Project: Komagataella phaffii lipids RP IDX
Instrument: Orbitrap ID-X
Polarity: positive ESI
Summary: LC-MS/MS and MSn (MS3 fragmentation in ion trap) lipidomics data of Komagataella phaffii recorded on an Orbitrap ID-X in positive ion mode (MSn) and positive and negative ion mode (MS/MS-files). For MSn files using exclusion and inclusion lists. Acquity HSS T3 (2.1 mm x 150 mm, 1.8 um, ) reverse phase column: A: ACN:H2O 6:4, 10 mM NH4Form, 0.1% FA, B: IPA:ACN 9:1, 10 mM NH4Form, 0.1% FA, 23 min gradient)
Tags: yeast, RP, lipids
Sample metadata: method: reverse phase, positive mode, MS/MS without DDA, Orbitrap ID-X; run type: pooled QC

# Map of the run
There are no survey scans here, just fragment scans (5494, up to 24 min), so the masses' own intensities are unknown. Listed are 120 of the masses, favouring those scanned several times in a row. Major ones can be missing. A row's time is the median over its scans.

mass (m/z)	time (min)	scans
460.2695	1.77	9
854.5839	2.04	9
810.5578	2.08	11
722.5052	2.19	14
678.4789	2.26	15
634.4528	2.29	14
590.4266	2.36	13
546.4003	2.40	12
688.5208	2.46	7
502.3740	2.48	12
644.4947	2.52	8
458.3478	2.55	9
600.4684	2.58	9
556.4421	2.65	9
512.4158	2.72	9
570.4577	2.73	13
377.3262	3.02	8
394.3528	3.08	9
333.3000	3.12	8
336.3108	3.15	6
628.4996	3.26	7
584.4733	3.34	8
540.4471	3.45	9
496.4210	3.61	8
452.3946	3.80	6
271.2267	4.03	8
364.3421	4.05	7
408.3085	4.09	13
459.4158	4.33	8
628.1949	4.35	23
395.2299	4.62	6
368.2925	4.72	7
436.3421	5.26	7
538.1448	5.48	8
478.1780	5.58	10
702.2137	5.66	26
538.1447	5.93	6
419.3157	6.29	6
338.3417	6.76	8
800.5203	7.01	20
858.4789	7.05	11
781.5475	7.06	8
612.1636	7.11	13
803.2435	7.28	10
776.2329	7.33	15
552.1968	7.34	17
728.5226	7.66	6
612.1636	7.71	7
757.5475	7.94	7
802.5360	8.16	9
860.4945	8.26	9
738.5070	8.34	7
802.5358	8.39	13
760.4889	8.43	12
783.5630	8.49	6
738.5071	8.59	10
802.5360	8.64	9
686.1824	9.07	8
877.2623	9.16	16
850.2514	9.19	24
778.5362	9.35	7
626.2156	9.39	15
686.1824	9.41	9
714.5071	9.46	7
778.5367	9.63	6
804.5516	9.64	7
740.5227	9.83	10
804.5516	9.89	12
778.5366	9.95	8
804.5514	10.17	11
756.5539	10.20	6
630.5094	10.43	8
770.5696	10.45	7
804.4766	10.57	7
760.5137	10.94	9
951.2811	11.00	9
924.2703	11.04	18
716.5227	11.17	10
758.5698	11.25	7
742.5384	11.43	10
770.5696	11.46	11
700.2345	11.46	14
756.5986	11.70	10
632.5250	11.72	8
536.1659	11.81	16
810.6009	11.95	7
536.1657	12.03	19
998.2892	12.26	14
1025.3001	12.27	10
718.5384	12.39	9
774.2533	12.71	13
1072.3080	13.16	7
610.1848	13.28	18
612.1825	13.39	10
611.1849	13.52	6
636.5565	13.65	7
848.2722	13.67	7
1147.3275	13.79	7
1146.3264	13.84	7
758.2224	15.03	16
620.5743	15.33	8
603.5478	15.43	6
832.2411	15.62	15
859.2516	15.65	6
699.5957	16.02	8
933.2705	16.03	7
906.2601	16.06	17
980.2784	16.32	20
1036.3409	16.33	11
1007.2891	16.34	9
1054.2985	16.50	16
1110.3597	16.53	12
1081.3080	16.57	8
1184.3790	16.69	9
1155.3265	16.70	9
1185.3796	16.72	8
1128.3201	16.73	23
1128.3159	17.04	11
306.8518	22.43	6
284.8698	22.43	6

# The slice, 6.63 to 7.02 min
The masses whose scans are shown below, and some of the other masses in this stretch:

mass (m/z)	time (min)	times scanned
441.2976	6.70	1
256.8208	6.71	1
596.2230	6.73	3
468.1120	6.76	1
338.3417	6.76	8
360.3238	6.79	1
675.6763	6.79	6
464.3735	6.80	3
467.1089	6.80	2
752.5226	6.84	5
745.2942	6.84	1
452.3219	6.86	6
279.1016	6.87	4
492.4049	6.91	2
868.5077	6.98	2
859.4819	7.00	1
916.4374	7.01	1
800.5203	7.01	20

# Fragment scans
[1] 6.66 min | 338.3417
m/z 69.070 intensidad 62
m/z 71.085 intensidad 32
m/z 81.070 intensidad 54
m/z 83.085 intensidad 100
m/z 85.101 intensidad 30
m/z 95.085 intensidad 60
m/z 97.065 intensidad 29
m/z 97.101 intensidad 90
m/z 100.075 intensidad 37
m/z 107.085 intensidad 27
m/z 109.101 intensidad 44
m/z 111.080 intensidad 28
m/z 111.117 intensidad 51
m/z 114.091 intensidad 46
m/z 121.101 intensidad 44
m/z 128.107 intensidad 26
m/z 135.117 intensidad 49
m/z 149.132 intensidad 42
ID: The ion is C22H44NO+. Confidence 1.00. Class: Fatty Acyls.
Peaks: 149.132 C11H17+; 135.117 C10H15+; 128.107 C7H14NO+; 121.101 C9H13+; 114.091 C6H12NO+; 111.117 C8H15+; 111.080 C7H11O+; 109.101 C8H13+; 107.085 C8H11+; 100.075 C5H10NO+; 97.101 C7H13+; 97.065 C6H9O+; 95.085 C7H11+; 85.101 C6H13+; 83.085 C6H11+; 81.070 C6H9+; 71.085 C5H11+; 69.070 C5H9+

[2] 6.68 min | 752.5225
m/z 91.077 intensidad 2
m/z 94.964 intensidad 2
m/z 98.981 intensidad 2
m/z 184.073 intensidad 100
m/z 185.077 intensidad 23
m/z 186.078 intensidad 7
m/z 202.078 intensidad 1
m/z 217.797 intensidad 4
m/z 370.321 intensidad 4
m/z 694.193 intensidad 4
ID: Fragments are those of a phosphatidylcholine. Mass fits PC 34:5, C42H74NO8P, as [M+H]+. Only the total of carbons and double bonds is known.
Peaks: 184.073 C5H15NO4P+

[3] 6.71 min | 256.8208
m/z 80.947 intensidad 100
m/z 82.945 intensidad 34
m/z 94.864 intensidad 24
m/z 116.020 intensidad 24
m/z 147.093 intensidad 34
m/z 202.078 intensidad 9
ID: Reads as inorganic or metal-containing ion. Confidence 0.65.

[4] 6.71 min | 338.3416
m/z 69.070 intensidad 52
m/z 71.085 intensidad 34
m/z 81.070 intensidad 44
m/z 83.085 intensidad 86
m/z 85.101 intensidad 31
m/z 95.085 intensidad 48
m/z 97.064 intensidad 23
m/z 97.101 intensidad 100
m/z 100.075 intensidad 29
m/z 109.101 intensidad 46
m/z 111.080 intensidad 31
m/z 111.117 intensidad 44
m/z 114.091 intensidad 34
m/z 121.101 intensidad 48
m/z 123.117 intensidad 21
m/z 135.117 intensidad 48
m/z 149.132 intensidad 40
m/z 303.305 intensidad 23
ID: The ion is C22H44NO+. Confidence 1.00.
Peaks: 149.132 C11H17+; 135.117 C10H15+; 123.117 C9H15+; 121.101 C9H13+; 114.091 C6H12NO+; 111.117 C8H15+; 111.080 C7H11O+; 109.101 C8H13+; 100.075 C5H10NO+; 97.101 C7H13+; 97.064 C6H9O+; 95.085 C7H11+; 85.101 C6H13+; 83.085 C6H11+; 81.070 C6H9+; 71.085 C5H11+; 69.070 C5H9+

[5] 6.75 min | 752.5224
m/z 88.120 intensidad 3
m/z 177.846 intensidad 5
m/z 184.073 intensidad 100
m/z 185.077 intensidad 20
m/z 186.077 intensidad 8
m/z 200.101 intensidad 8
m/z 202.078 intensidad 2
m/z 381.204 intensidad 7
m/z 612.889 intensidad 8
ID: Fragments are those of a phosphatidylcholine. Mass fits PC 34:5, C42H74NO8P, as [M+H]+.
Peaks: 381.204 C24H29O4+; 184.073 C5H15NO4P+

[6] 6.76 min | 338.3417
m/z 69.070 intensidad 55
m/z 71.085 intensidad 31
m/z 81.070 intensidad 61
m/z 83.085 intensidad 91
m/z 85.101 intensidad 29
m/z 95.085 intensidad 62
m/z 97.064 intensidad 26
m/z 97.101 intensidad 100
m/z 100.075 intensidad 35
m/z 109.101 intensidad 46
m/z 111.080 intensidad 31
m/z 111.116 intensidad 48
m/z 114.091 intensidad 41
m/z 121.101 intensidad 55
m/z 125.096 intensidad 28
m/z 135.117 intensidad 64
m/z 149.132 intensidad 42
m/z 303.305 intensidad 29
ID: Lipid FA 22:1 amide (C22H43NO, [M+H]+), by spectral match. The chain is known only by its carbons and double bonds.
Peaks: 149.132 C11H17+; 135.117 C10H15+; 125.096 C8H13O+; 121.101 C9H13+; 114.091 C6H12NO+; 111.116 C8H15+; 111.080 C7H11O+; 109.101 C8H13+; 100.075 C5H10NO+; 97.101 C7H13+; 97.064 C6H9O+; 95.085 C7H11+; 85.101 C6H13+; 83.085 C6H11+; 81.070 C6H9+; 71.085 C5H11+; 69.070 C5H9+

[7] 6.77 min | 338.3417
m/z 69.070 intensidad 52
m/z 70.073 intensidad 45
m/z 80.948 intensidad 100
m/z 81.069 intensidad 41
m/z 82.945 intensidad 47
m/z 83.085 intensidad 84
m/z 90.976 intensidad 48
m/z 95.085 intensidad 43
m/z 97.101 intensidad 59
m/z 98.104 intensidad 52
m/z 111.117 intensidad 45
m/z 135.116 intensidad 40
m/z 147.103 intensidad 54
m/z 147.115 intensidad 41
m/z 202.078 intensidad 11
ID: The ion is C22H44NO+.

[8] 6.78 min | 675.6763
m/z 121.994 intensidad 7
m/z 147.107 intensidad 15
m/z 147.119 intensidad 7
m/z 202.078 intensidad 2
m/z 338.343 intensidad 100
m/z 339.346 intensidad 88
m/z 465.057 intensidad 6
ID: Elutes with scan 6, and the two masses fit one molecule, C22H43NO, as [M+H]+ there and [2M+H]+ here. So this ion is probably C44H87N2O2+.

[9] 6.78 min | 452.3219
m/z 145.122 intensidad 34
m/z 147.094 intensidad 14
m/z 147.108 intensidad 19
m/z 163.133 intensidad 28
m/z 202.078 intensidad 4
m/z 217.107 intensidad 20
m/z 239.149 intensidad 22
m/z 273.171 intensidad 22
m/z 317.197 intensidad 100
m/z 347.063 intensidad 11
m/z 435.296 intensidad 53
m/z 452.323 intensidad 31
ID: Ion formula probably C22H46NO8+.

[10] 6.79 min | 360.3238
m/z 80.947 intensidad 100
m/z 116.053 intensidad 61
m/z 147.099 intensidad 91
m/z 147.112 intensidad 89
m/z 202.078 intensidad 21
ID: Comes out with scan 6, and together they fit one molecule, C22H43NO, as [M+H]+ there and [M+Na]+ here. So this ion is probably C22H43NNaO+.

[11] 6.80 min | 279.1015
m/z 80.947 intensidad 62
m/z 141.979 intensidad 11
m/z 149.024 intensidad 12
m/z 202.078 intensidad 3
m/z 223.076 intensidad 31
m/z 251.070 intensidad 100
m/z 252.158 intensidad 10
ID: Ion formula probably C18H15O3+. Confidence 0.67.
Peaks: 251.070 C16H11O3+ (loss of C2H4); 223.076 C15H11O2+ (loss of C3H4O); 149.024 C8H5O3+

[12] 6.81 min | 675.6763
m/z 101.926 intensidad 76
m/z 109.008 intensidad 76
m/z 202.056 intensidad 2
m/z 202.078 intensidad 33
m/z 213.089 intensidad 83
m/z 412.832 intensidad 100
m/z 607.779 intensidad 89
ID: Appears at about the same time as scan 6, and together they fit one molecule, C22H43NO, as [M+H]+ there and [2M+H]+ here. So this ion is probably C44H87N2O2+.

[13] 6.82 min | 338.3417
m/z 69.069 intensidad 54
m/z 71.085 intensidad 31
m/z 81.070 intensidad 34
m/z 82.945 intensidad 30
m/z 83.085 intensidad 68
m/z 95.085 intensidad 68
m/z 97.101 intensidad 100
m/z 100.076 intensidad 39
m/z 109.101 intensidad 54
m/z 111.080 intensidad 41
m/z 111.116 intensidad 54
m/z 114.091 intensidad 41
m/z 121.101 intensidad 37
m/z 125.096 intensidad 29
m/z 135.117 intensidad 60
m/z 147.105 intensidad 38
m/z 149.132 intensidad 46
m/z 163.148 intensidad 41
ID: A weak lead: FA 22:1 amide, C22H43NO, [M+H]+. Confidence 0.55.
Peaks: 163.148 C12H19+; 149.132 C11H17+; 135.117 C10H15+; 125.096 C8H13O+; 121.101 C9H13+; 114.091 C6H12NO+; 111.116 C8H15+; 111.080 C7H11O+; 109.101 C8H13+; 100.076 C5H10NO+; 97.101 C7H13+; 95.085 C7H11+; 83.085 C6H11+; 81.070 C6H9+; 71.085 C5H11+; 69.069 C5H9+

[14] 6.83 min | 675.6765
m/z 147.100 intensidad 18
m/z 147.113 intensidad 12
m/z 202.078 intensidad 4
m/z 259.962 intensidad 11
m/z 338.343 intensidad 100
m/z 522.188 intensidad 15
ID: Comes out with scan 6, and together they fit one molecule, C22H43NO, as [M+H]+ there and [2M+H]+ here. The ion is then C44H87N2O2+.

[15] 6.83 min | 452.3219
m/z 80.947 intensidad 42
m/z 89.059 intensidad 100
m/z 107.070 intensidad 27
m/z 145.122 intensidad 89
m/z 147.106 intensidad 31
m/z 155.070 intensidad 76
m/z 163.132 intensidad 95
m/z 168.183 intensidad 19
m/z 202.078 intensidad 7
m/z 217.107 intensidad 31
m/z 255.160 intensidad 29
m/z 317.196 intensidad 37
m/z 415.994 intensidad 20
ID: Tentatively Bis[2-(2-butoxyethoxy)ethyl] hexandioate, CCCCOCCOCCOC(=O)CCCCC(=O)OCCOCCOCCCC (C22H42O8, [M+NH4]+). Confidence 0.67.
Possible structures for C22H42O8 [M+NH4]+ (probability): Bis[2-(2-butoxyethoxy)ethyl] hexandioate, CCCCOCCOCCOC(=O)CCCCC(=O)OCCOCCOCCCC, p=0.67; bis[2-(2-butoxyethoxy)ethyl] 2-propylpropanedioate, CCCCOCCOCCOC(=O)C(CCC)C(=O)OCCOCCOCCCC, p=0.03; none of these, p=0.30
Peaks: 217.107 C10H17O5+; 163.132 C8H19O3+; 155.070 C8H11O3+; 145.122 C8H17O2+; 107.070 C4H11O3+; 89.059 C4H9O2+

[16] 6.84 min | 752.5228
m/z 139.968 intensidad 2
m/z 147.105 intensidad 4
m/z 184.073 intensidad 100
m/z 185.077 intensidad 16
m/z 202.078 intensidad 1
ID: Fragments are those of a phosphatidylcholine. Mass fits PC 34:5, C42H74NO8P, as [M+H]+.
Peaks: 184.073 C5H15NO4P+

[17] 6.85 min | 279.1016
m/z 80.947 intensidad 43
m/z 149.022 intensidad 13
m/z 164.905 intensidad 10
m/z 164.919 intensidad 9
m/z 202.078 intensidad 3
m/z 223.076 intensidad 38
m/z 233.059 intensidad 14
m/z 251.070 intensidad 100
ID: Ion formula probably C18H15O3+. Confidence 0.67.
Peaks: 251.070 C16H11O3+ (loss of C2H4); 233.059 C16H9O2+ (loss of C2H6O); 223.076 C15H11O2+ (loss of C3H4O); 149.022 C8H5O3+

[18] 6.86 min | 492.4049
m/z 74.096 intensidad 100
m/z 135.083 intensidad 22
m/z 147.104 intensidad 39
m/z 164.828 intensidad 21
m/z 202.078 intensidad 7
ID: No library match. Formula candidates: C30H54NO4+, score 0.49. Low-mass fragments fit 74.096 C4H12N+.

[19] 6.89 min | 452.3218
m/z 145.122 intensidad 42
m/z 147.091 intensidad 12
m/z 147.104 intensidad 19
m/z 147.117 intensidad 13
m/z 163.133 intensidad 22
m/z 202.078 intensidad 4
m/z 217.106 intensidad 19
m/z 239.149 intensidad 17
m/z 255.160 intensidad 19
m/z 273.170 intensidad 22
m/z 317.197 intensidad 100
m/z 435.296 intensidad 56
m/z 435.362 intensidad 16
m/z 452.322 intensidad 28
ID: Ion formula probably C22H46NO8+. Confidence 0.84.
Peaks: 452.322 C22H46NO8+ (precursor); 435.296 C22H43O8+ (loss of NH3); 239.149 C10H23O6+; 217.106 C10H17O5+; 163.133 C8H19O3+; 147.117 C11H15+; 145.122 C8H17O2+

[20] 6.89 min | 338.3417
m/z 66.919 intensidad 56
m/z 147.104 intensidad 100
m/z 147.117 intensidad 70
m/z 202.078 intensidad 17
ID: Ion formula probably C22H44NO+.

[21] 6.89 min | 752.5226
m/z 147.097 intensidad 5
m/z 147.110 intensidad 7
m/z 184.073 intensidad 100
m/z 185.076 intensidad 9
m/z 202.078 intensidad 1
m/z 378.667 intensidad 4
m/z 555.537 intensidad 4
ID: Fragments are those of a phosphatidylcholine. Mass fits PC 34:5, C42H74NO8P, as [M+H]+.
Peaks: 184.073 C5H15NO4P+

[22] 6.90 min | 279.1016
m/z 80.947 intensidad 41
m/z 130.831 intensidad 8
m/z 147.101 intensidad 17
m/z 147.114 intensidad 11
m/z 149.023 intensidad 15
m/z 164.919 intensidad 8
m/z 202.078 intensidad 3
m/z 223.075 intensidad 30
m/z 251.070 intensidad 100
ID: Ion formula probably C18H15O3+. Confidence 0.67.
Peaks: 251.070 C16H11O3+ (loss of C2H4); 223.075 C15H11O2+ (loss of C3H4O); 149.023 C8H5O3+

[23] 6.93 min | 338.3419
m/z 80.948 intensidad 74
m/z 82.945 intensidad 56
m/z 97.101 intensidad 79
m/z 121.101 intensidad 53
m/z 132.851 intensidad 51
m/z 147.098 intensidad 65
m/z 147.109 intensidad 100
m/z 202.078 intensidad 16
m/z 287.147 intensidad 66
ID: The ion is C22H44NO+. This scan alone may not settle the call. Much of the strong signal is not assigned to this ion.

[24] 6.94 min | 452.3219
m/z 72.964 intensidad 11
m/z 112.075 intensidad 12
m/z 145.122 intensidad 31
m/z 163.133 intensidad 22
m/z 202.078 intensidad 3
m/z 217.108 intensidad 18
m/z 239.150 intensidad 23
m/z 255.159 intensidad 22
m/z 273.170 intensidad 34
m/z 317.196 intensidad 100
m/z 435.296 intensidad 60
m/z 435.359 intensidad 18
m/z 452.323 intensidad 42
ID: Ion formula probably C22H46NO8+.

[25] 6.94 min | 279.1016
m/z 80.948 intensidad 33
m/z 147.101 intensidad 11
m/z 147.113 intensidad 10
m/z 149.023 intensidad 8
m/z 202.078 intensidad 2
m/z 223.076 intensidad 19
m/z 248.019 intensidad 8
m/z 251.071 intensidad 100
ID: Ion formula probably C18H15O3+. Confidence 0.67.
Peaks: 251.071 C16H11O3+ (loss of C2H4); 223.076 C15H11O2+ (loss of C3H4O); 149.023 C8H5O3+

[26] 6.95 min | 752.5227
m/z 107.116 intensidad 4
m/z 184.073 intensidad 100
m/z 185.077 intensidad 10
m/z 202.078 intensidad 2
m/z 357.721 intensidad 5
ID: Fragments are those of a phosphatidylcholine. Mass fits PC 34:5, C42H74NO8P, as [M+H]+. Sum composition; the individual chains are not resolved.
Peaks: 184.073 C5H15NO4P+

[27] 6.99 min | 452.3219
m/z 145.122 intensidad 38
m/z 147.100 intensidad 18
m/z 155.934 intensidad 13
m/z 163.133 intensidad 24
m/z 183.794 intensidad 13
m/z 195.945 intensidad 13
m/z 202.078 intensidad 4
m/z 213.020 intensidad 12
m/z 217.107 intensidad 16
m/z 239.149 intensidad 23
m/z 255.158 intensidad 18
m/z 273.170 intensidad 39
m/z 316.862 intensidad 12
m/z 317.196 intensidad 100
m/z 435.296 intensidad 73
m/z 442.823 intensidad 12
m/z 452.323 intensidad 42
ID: Ion formula probably C22H46NO8+. Much of the strong signal is not assigned to this ion.

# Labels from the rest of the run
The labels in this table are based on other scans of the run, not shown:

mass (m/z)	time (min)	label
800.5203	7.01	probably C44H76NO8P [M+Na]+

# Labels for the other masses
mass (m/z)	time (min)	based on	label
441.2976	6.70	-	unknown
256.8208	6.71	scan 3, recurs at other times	probably an inorganic or metal-containing ion (perhaps background, or a peak's tail)
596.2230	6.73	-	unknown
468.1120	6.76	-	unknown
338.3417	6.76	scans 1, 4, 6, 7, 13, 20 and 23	putatively FA 22:1 amide, C22H43NO [M+H]+, usually a lab contaminant
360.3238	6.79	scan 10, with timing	probably [M+Na]+ of the molecule that gives 338.3417 (putatively FA 22:1 amide), usually a lab contaminant
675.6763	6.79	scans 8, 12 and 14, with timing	probably [2M+H]+ of the molecule that gives 338.3417 (putatively FA 22:1 amide), usually a lab contaminant
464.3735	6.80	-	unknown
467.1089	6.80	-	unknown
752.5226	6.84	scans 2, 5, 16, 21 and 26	PC 34:5, C42H74NO8P [M+H]+
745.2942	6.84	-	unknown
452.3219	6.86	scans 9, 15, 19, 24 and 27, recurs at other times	tentatively Bis[2-(2-butoxyethoxy)ethyl] hexandioate, C22H42O8 [M+NH4]+, usually a lab contaminant (perhaps background, or a peak's tail)
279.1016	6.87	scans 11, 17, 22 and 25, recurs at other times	tentatively C18H15O3+ (perhaps background, or a peak's tail)
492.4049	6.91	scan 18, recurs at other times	unknown (perhaps background, or a peak's tail)
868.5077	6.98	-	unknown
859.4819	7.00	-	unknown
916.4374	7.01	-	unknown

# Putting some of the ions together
- At 6.76 min, 3 masses probably come from one molecule, putatively FA 22:1 amide (C22H43NO), usually a lab contaminant: 338.3417 [M+H]+, 360.3238 [M+Na]+ and 675.6763 [2M+H]+.